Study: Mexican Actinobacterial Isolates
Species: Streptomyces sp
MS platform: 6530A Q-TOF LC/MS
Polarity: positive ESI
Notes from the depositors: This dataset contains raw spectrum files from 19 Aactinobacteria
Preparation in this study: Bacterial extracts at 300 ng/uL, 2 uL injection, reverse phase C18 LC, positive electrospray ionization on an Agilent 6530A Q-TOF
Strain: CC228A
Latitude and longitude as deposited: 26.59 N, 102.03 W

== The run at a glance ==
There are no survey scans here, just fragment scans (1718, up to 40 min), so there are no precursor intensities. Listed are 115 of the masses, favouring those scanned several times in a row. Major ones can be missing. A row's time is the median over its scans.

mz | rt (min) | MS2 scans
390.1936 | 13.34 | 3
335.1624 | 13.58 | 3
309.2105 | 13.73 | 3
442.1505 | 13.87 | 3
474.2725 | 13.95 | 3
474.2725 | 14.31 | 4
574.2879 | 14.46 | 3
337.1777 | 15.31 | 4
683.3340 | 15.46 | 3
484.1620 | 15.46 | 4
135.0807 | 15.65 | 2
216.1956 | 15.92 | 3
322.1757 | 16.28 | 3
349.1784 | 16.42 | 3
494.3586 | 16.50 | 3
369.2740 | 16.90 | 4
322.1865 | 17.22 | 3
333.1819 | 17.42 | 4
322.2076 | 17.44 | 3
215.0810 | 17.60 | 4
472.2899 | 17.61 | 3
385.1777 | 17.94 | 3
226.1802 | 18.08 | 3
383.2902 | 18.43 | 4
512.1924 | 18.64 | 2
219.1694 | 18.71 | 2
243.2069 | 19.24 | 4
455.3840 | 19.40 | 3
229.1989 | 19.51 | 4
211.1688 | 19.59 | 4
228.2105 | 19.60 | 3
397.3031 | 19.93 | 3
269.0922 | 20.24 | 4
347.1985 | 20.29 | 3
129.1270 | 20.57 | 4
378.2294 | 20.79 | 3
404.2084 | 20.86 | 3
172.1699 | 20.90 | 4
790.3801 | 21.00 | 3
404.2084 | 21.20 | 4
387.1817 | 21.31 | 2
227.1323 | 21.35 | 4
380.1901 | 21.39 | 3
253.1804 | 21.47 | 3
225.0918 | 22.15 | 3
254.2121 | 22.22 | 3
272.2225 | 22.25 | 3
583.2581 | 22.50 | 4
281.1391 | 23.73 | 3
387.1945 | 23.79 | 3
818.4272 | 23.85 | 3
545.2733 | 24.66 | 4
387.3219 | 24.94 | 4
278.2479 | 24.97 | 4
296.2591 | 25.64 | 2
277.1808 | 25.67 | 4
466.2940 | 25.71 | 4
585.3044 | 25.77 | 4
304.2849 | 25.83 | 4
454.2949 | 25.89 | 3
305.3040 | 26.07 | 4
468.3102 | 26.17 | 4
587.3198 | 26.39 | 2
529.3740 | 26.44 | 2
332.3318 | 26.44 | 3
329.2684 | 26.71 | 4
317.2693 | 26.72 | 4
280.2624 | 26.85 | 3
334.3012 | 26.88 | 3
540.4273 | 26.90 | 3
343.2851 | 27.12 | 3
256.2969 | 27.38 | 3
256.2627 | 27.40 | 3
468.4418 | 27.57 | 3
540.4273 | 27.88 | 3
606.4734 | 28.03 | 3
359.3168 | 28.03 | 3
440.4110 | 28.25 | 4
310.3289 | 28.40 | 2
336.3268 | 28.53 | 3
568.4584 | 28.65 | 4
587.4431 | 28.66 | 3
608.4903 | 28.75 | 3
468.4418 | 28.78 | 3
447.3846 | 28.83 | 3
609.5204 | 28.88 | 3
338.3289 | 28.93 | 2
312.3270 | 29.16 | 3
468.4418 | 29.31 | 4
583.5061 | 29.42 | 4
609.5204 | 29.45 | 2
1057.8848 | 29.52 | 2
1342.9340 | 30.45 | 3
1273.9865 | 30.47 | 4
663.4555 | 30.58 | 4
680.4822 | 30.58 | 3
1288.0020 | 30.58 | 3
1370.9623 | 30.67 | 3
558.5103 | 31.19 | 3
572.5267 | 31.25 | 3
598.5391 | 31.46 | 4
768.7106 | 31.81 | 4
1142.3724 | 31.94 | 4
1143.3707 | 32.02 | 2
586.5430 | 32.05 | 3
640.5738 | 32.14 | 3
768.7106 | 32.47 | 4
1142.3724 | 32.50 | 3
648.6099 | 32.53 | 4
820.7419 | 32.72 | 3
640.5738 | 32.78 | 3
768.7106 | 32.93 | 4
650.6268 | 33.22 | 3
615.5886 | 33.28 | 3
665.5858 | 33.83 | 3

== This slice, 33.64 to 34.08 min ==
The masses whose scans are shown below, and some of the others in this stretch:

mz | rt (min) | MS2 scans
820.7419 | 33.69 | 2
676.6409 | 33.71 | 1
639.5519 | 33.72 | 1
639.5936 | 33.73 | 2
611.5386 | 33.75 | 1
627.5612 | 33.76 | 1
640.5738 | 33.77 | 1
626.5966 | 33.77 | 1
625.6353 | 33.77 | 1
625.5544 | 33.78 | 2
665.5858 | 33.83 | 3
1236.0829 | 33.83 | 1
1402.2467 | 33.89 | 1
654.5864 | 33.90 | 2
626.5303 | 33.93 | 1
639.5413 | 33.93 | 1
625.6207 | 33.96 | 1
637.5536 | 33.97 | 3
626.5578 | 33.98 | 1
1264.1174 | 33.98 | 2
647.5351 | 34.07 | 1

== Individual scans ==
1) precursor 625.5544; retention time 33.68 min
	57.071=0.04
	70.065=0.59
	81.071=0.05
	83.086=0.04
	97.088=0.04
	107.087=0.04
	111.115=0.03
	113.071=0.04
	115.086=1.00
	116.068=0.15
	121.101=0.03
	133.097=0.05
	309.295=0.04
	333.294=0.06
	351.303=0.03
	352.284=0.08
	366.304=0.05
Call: Likely formula C37H72N2O5 ([M+H]+, ion C37H73N2O5+).
Chance of each structure for C37H72N2O5 [M+H]+: CCCCCCCCCCCCCCCC(=O)OC(CCCCCCCCCCCCC)CC(=O)NC(CCCN)C(=O)O (0.20) | CCCCCCCCCCCCCCCC(=O)OC(CCCCCCCC)CCCCCCC(=O)NC(CCCN)C(=O)O (0.05) | other (0.75)

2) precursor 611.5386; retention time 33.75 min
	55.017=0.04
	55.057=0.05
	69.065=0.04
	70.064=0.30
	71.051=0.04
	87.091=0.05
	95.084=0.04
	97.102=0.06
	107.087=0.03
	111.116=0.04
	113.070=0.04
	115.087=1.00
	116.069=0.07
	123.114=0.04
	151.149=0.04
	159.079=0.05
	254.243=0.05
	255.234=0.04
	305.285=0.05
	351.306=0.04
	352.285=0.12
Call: Likely formula C36H70N2O5 ([M+H]+, ion C36H71N2O5+). Class: Carboxylic acids and derivatives.
Chance of each structure for C36H70N2O5 [M+H]+: CCCCCCCCCCCCCCCC(=O)OC(CCCCCCC)CCCCCCC(=O)NC(CCCN)C(=O)O (0.09) | CCCCCCCCCCCCCCCC(=O)OC(CCCCCCCCCCCC)CC(=O)NC(CCCN)C(=O)O (in silico) (0.06) | other (0.85)

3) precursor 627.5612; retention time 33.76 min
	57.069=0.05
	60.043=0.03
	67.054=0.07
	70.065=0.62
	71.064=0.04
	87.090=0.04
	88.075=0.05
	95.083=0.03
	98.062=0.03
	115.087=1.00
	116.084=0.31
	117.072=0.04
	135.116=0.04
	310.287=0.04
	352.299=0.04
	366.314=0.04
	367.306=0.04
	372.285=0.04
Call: Ion formula probably C37H73N2O5+. The selected precursor is its M+2 isotope peak.

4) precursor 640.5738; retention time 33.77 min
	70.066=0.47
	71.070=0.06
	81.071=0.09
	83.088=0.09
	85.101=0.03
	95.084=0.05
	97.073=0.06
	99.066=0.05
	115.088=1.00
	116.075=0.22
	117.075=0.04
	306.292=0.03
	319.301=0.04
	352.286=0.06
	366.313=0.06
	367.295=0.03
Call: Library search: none. Formula: undetermined. Small ions: 115.088 C5H11N2O+, 81.071 C6H9+, 70.066 C4H8N+. Possible markers: 70.066 (proline immonium).

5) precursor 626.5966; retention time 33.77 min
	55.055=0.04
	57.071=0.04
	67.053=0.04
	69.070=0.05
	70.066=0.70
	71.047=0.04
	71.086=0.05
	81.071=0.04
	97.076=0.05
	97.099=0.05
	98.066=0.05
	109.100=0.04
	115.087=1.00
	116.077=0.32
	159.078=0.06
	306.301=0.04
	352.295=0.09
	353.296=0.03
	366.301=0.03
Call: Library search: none. Formula: undetermined. Small ions: 115.087 C5H11N2O+, 97.099 C7H13+, 70.066 C4H8N+, 69.070 C5H9+. Possible markers: 70.066 (proline immonium).

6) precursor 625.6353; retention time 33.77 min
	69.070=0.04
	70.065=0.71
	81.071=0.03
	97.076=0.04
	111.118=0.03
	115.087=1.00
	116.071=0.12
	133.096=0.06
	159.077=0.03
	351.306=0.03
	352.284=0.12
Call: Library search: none. Formula: undetermined. Small ions: 133.096 C5H13N2O2+, 116.071 C5H10NO2+, 115.087 C5H11N2O+, 70.065 C4H8N+. Possible markers: 70.065 (proline immonium).

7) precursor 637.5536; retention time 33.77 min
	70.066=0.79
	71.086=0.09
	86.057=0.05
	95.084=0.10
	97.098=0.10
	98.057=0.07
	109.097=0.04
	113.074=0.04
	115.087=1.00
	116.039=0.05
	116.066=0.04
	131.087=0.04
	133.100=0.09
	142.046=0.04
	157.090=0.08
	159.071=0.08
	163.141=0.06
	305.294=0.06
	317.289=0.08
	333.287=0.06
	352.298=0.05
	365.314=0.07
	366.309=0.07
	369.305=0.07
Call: Likely formula C38H72N2O5 ([M+H]+, ion C38H73N2O5+). Class: Carboxylic acids and derivatives.
Chance of each structure for C38H72N2O5 [M+H]+: CCCCCCCCC=CC(CCCCCCC(=O)NC(CCCN)C(=O)O)OC(=O)CCCCCCCCCCCCCC (0.17) | CCCCCCC=CCCCCCCCC(=O)OC(CCCCCCCC)CCCCCCCC(=O)NC(CCCN)C(=O)O (0.06) | other (0.77)

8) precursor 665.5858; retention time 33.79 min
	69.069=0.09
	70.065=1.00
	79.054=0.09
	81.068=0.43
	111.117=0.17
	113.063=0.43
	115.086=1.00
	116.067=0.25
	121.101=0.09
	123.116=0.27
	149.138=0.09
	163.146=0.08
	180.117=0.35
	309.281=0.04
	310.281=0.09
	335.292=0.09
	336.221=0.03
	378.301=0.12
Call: Ion formula probably C40H77N2O5+. Class: Carboxylic acids and derivatives.
Chance of each structure for C40H76N2O5 [M+H]+: CCCCCCCCCCC=CCCCC(CCCCCCCC(=O)NC(CCCN)C(=O)O)OC(=O)CCCCCCCCCC (0.14) | CCCCCCCCC=CCCCCCCCCCCCC(=O)OC(CCCCCC)CCCCCC(=O)NC(CCCN)C(=O)O (0.04) | CCCCCCCCC=CCCCCCCCCCC(=O)OC(CCCCCCC)CCCCCCC(=O)NC(CCCN)C(=O)O (0.04) | CCCCCCCC=CCCCCCCCC(=O)OC(CCCCCCCCC)CCCCCCCC(=O)NC(CCCN)C(=O)O (0.03) | other (0.75)

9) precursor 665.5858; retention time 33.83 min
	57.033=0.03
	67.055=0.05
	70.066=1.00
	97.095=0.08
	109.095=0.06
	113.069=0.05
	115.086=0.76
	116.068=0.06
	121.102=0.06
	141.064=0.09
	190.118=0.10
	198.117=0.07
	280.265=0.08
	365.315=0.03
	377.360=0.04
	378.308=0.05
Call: Likely formula C40H76N2O5 ([M+H]+, ion C40H77N2O5+). Class: Carboxylic acids and derivatives.
Chance of each structure for C40H76N2O5 [M+H]+: CCCCCCCCCCCCCC(CC(=O)NC(CCCN)C(=O)O)OC(=O)CCCCCCCCCC1CC1CCCCCC (0.18) | CCCCCCCCCC=CCCCCCCCC(=O)OC(CCCCCCCC)CCCCCCC(=O)NC(CCCN)C(=O)O (0.05) | CCCCCCCCC=CCCCC(CCCCCCCC(=O)NC(CCCN)C(=O)O)OC(=O)CCCCCCCCCCCC (0.03) | other (0.74)

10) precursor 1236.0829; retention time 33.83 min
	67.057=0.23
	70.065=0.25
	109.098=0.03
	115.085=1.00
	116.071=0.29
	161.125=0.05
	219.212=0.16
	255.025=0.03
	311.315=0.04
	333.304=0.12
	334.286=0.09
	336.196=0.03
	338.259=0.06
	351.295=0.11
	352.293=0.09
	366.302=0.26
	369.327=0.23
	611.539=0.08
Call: A weak lead: HexCer 72:8;O2, C78H139NO8, [M+NH4]+.

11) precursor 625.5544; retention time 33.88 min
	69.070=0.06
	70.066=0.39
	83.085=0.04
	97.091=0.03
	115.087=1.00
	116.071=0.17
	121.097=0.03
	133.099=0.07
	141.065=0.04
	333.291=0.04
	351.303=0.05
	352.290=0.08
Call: Likely formula C37H72N2O5 ([M+H]+, ion C37H73N2O5+). Class: Carboxylic acids and derivatives.
Chance of each structure for C37H72N2O5 [M+H]+: CCCCCCCCCCCCCCCC(=O)OC(CCCCCCCCCCCCC)CC(=O)NC(CCCN)C(=O)O (0.20) | CCCCCCCCCCCCCCCC(=O)OC(CCCCCCCC)CCCCCCC(=O)NC(CCCN)C(=O)O (0.05) | other (0.75)

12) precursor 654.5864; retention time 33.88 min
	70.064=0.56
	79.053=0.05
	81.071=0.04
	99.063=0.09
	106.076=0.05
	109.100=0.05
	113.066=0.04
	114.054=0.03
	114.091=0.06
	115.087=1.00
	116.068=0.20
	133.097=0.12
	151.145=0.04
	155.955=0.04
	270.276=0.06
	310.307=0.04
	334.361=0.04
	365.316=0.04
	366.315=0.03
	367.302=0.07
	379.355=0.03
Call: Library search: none. Formula: undetermined. Small ions: 115.087 C5H11N2O+, 70.064 C4H8N+. Possible markers: 70.064 (proline immonium).

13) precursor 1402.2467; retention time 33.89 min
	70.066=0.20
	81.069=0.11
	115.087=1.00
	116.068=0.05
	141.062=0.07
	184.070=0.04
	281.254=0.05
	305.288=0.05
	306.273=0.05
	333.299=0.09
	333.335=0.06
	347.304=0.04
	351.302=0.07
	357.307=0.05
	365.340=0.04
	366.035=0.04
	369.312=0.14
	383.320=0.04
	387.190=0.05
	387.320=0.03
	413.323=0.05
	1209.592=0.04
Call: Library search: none. Formula: undetermined. Small ions: 115.087 C5H11N2O+, 70.066 C4H8N+. Possible markers: 70.066 (proline immonium).

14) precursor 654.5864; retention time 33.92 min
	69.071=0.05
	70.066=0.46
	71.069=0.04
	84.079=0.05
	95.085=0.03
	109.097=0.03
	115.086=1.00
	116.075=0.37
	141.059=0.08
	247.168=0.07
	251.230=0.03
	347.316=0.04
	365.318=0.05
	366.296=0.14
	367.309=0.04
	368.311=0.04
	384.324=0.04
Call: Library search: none. Formula: undetermined. Small ions: 115.086 C5H11N2O+, 84.079 C5H10N+, 70.066 C4H8N+. Possible markers: 70.066 (proline immonium).

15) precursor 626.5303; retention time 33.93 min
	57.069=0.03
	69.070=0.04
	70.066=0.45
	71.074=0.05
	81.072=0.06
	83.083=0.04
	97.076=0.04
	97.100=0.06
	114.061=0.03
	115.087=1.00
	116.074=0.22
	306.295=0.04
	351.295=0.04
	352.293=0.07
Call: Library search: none. Formula: undetermined. Small ions: 115.087 C5H11N2O+, 97.100 C7H13+, 70.066 C4H8N+. Possible markers: 70.066 (proline immonium).

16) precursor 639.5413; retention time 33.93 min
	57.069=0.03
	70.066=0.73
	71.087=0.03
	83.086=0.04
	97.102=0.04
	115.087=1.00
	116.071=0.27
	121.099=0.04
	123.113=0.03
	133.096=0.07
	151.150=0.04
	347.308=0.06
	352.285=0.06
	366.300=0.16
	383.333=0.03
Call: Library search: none. Formula: undetermined. Small ions: 133.096 C5H13N2O2+, 116.071 C5H10NO2+, 115.087 C5H11N2O+, 70.066 C4H8N+. Possible markers: 70.066 (proline immonium).

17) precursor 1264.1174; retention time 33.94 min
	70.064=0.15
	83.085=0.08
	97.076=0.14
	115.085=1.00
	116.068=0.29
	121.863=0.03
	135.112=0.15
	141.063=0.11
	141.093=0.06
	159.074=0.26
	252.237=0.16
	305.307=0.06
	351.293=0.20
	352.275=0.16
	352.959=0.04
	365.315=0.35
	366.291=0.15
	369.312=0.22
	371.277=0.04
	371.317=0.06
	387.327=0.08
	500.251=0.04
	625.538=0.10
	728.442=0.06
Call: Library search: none. Formula: undetermined. Small ions: 141.093 C8H13O2+, 115.085 C5H11N2O+, 83.085 C6H11+, 70.064 C4H8N+. Possible markers: 70.064 (proline immonium).

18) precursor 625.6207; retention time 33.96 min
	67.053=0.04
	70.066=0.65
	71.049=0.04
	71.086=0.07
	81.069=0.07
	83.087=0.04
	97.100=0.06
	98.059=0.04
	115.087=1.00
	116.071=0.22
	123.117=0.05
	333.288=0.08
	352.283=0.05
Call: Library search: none. Candidate ion formulas, none certain: C39H81N2O3+, score 0.32. Small ions: 116.071 C5H10NO2+, 115.087 C5H11N2O+, 97.100 C7H13+, 71.086 C5H11+, 70.066 C4H8N+. Possible markers: 70.066 (proline immonium).

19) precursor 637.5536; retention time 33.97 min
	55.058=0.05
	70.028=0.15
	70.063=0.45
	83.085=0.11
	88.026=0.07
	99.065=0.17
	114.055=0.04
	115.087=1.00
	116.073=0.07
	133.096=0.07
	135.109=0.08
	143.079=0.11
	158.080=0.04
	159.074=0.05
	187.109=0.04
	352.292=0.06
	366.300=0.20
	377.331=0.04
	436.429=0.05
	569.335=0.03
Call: Ion formula probably C38H73N2O5+. Class: Carboxylic acids and derivatives.
Chance of each structure for C38H72N2O5 [M+H]+: CCCCCC=CCCCCCCCC(=O)OC(CCCCCCCCC)CCCCCCCC(=O)NC(CCCN)C(=O)O (0.06) | CCCCCCCCC=CCCCCCCCCCC(=O)OC(CCCCCC)CCCCCC(=O)NC(CCCN)C(=O)O (0.05) | CCCCCCCCC=CCCCCCCCCCCCC(=O)OC(CCCC)CCCCCC(=O)NC(CCCN)C(=O)O (0.05) | CCCCCCCCC=CCCCC(CCCCCCCC(=O)NC(CCCN)C(=O)O)OC(=O)CCCCCCCCCC (0.04) | CCCCCCCCCC=CCCCCCCCCCC(=O)OC(CCCCC)CCCCCC(=O)NC(CCCN)C(=O)O (0.03) | other (0.77)

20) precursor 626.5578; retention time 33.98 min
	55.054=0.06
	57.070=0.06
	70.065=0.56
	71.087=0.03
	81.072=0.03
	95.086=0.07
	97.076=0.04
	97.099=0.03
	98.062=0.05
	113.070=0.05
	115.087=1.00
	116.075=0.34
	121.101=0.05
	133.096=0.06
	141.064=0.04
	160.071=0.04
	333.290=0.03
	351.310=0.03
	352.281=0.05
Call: Likely formula C37H72N2O5 ([M+H]+, ion C37H73N2O5+). The selected precursor is its M+1 isotope peak.

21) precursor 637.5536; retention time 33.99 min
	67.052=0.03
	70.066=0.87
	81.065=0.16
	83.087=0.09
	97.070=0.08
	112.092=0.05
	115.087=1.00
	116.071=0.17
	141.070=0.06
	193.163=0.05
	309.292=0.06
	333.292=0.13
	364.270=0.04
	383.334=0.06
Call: Likely formula C38H72N2O5 ([M+H]+, ion C38H73N2O5+). Class: Carboxylic acids and derivatives.
Chance of each structure for C38H72N2O5 [M+H]+: CCCCCCCCCC=CCCCCCCCC(=O)OC(CCCCCC)CCCCCCC(=O)NC(CCCN)C(=O)O (0.17) | CCCCCCCCCC=CCCCCCCCC(=O)OC(CCCCCCC)CCCCCC(=O)NC(CCCN)C(=O)O (in silico) (0.05) | CCCCCCCCCCCC(CC(=O)NC(CCCN)C(=O)O)OC(=O)CCCCCCCCCC1CC1CCCCCC (in silico) (0.05) | other (0.73)

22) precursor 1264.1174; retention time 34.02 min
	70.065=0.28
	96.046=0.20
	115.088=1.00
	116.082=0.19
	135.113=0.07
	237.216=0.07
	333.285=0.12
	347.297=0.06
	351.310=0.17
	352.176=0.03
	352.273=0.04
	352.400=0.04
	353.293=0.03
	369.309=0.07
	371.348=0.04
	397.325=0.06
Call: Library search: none. Formula: undetermined. Small ions: 115.088 C5H11N2O+, 70.065 C4H8N+. Possible markers: 70.065 (proline immonium).

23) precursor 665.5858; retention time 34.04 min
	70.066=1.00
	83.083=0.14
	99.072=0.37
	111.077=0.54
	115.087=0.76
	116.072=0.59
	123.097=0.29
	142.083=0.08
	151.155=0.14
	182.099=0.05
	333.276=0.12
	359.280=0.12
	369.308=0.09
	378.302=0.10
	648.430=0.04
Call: Likely formula C40H76N2O5 ([M+H]+, ion C40H77N2O5+). Class: Carboxylic acids and derivatives.
Chance of each structure for C40H76N2O5 [M+H]+: CCCCCCCCC=CCCCC(CCCCCCCC(=O)NC(CCCN)C(=O)O)OC(=O)CCCCCCCCCCCC (0.14) | CCCCCCCCC=CCCCCCCCCCCCC(=O)OC(CCCCCC)CCCCCC(=O)NC(CCCN)C(=O)O (0.08) | CCCCCCCCCC=CCCCCCCCCCC(=O)OC(CCCCCC)CCCCCCC(=O)NC(CCCN)C(=O)O (0.05) | CCCCCCCCCCC=CCCCCCCCCCCCC(=O)OC(CCCC)CCCCCC(=O)NC(CCCN)C(=O)O (0.04) | CCCCCCCCC=CCCCCCCCCCC(=O)OC(CCCCCCC)CCCCCCC(=O)NC(CCCN)C(=O)O (0.04) | other (0.65)

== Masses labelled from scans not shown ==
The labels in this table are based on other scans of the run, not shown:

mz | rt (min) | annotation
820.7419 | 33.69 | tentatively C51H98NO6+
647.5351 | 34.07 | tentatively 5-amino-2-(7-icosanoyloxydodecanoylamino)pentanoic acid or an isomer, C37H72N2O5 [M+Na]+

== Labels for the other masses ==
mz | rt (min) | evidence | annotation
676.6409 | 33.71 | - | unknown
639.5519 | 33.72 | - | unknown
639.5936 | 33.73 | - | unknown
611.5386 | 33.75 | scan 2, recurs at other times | probably C36H70N2O5 [M+H]+ (perhaps background, or a peak's tail)
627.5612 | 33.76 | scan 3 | perhaps an isotope peak of C37H73N2O5+
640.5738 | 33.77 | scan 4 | unknown
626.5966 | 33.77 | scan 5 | unknown
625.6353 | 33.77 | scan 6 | unknown
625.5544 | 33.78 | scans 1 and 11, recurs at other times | probably C37H72N2O5 [M+H]+ (perhaps background, or a peak's tail)
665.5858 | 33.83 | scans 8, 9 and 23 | probably C40H76N2O5 [M+H]+
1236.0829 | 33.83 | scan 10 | tentatively HexCer 72:8;O2, C78H139NO8 [M+NH4]+
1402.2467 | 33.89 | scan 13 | unknown
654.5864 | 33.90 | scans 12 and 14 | unknown
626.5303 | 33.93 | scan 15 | unknown
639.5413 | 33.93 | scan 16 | unknown
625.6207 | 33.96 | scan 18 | unknown
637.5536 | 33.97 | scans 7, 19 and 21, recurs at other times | probably C38H72N2O5 [M+H]+ (perhaps background, or a peak's tail)
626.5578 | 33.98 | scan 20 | perhaps an isotope peak of C37H73N2O5+
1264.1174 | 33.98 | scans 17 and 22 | unknown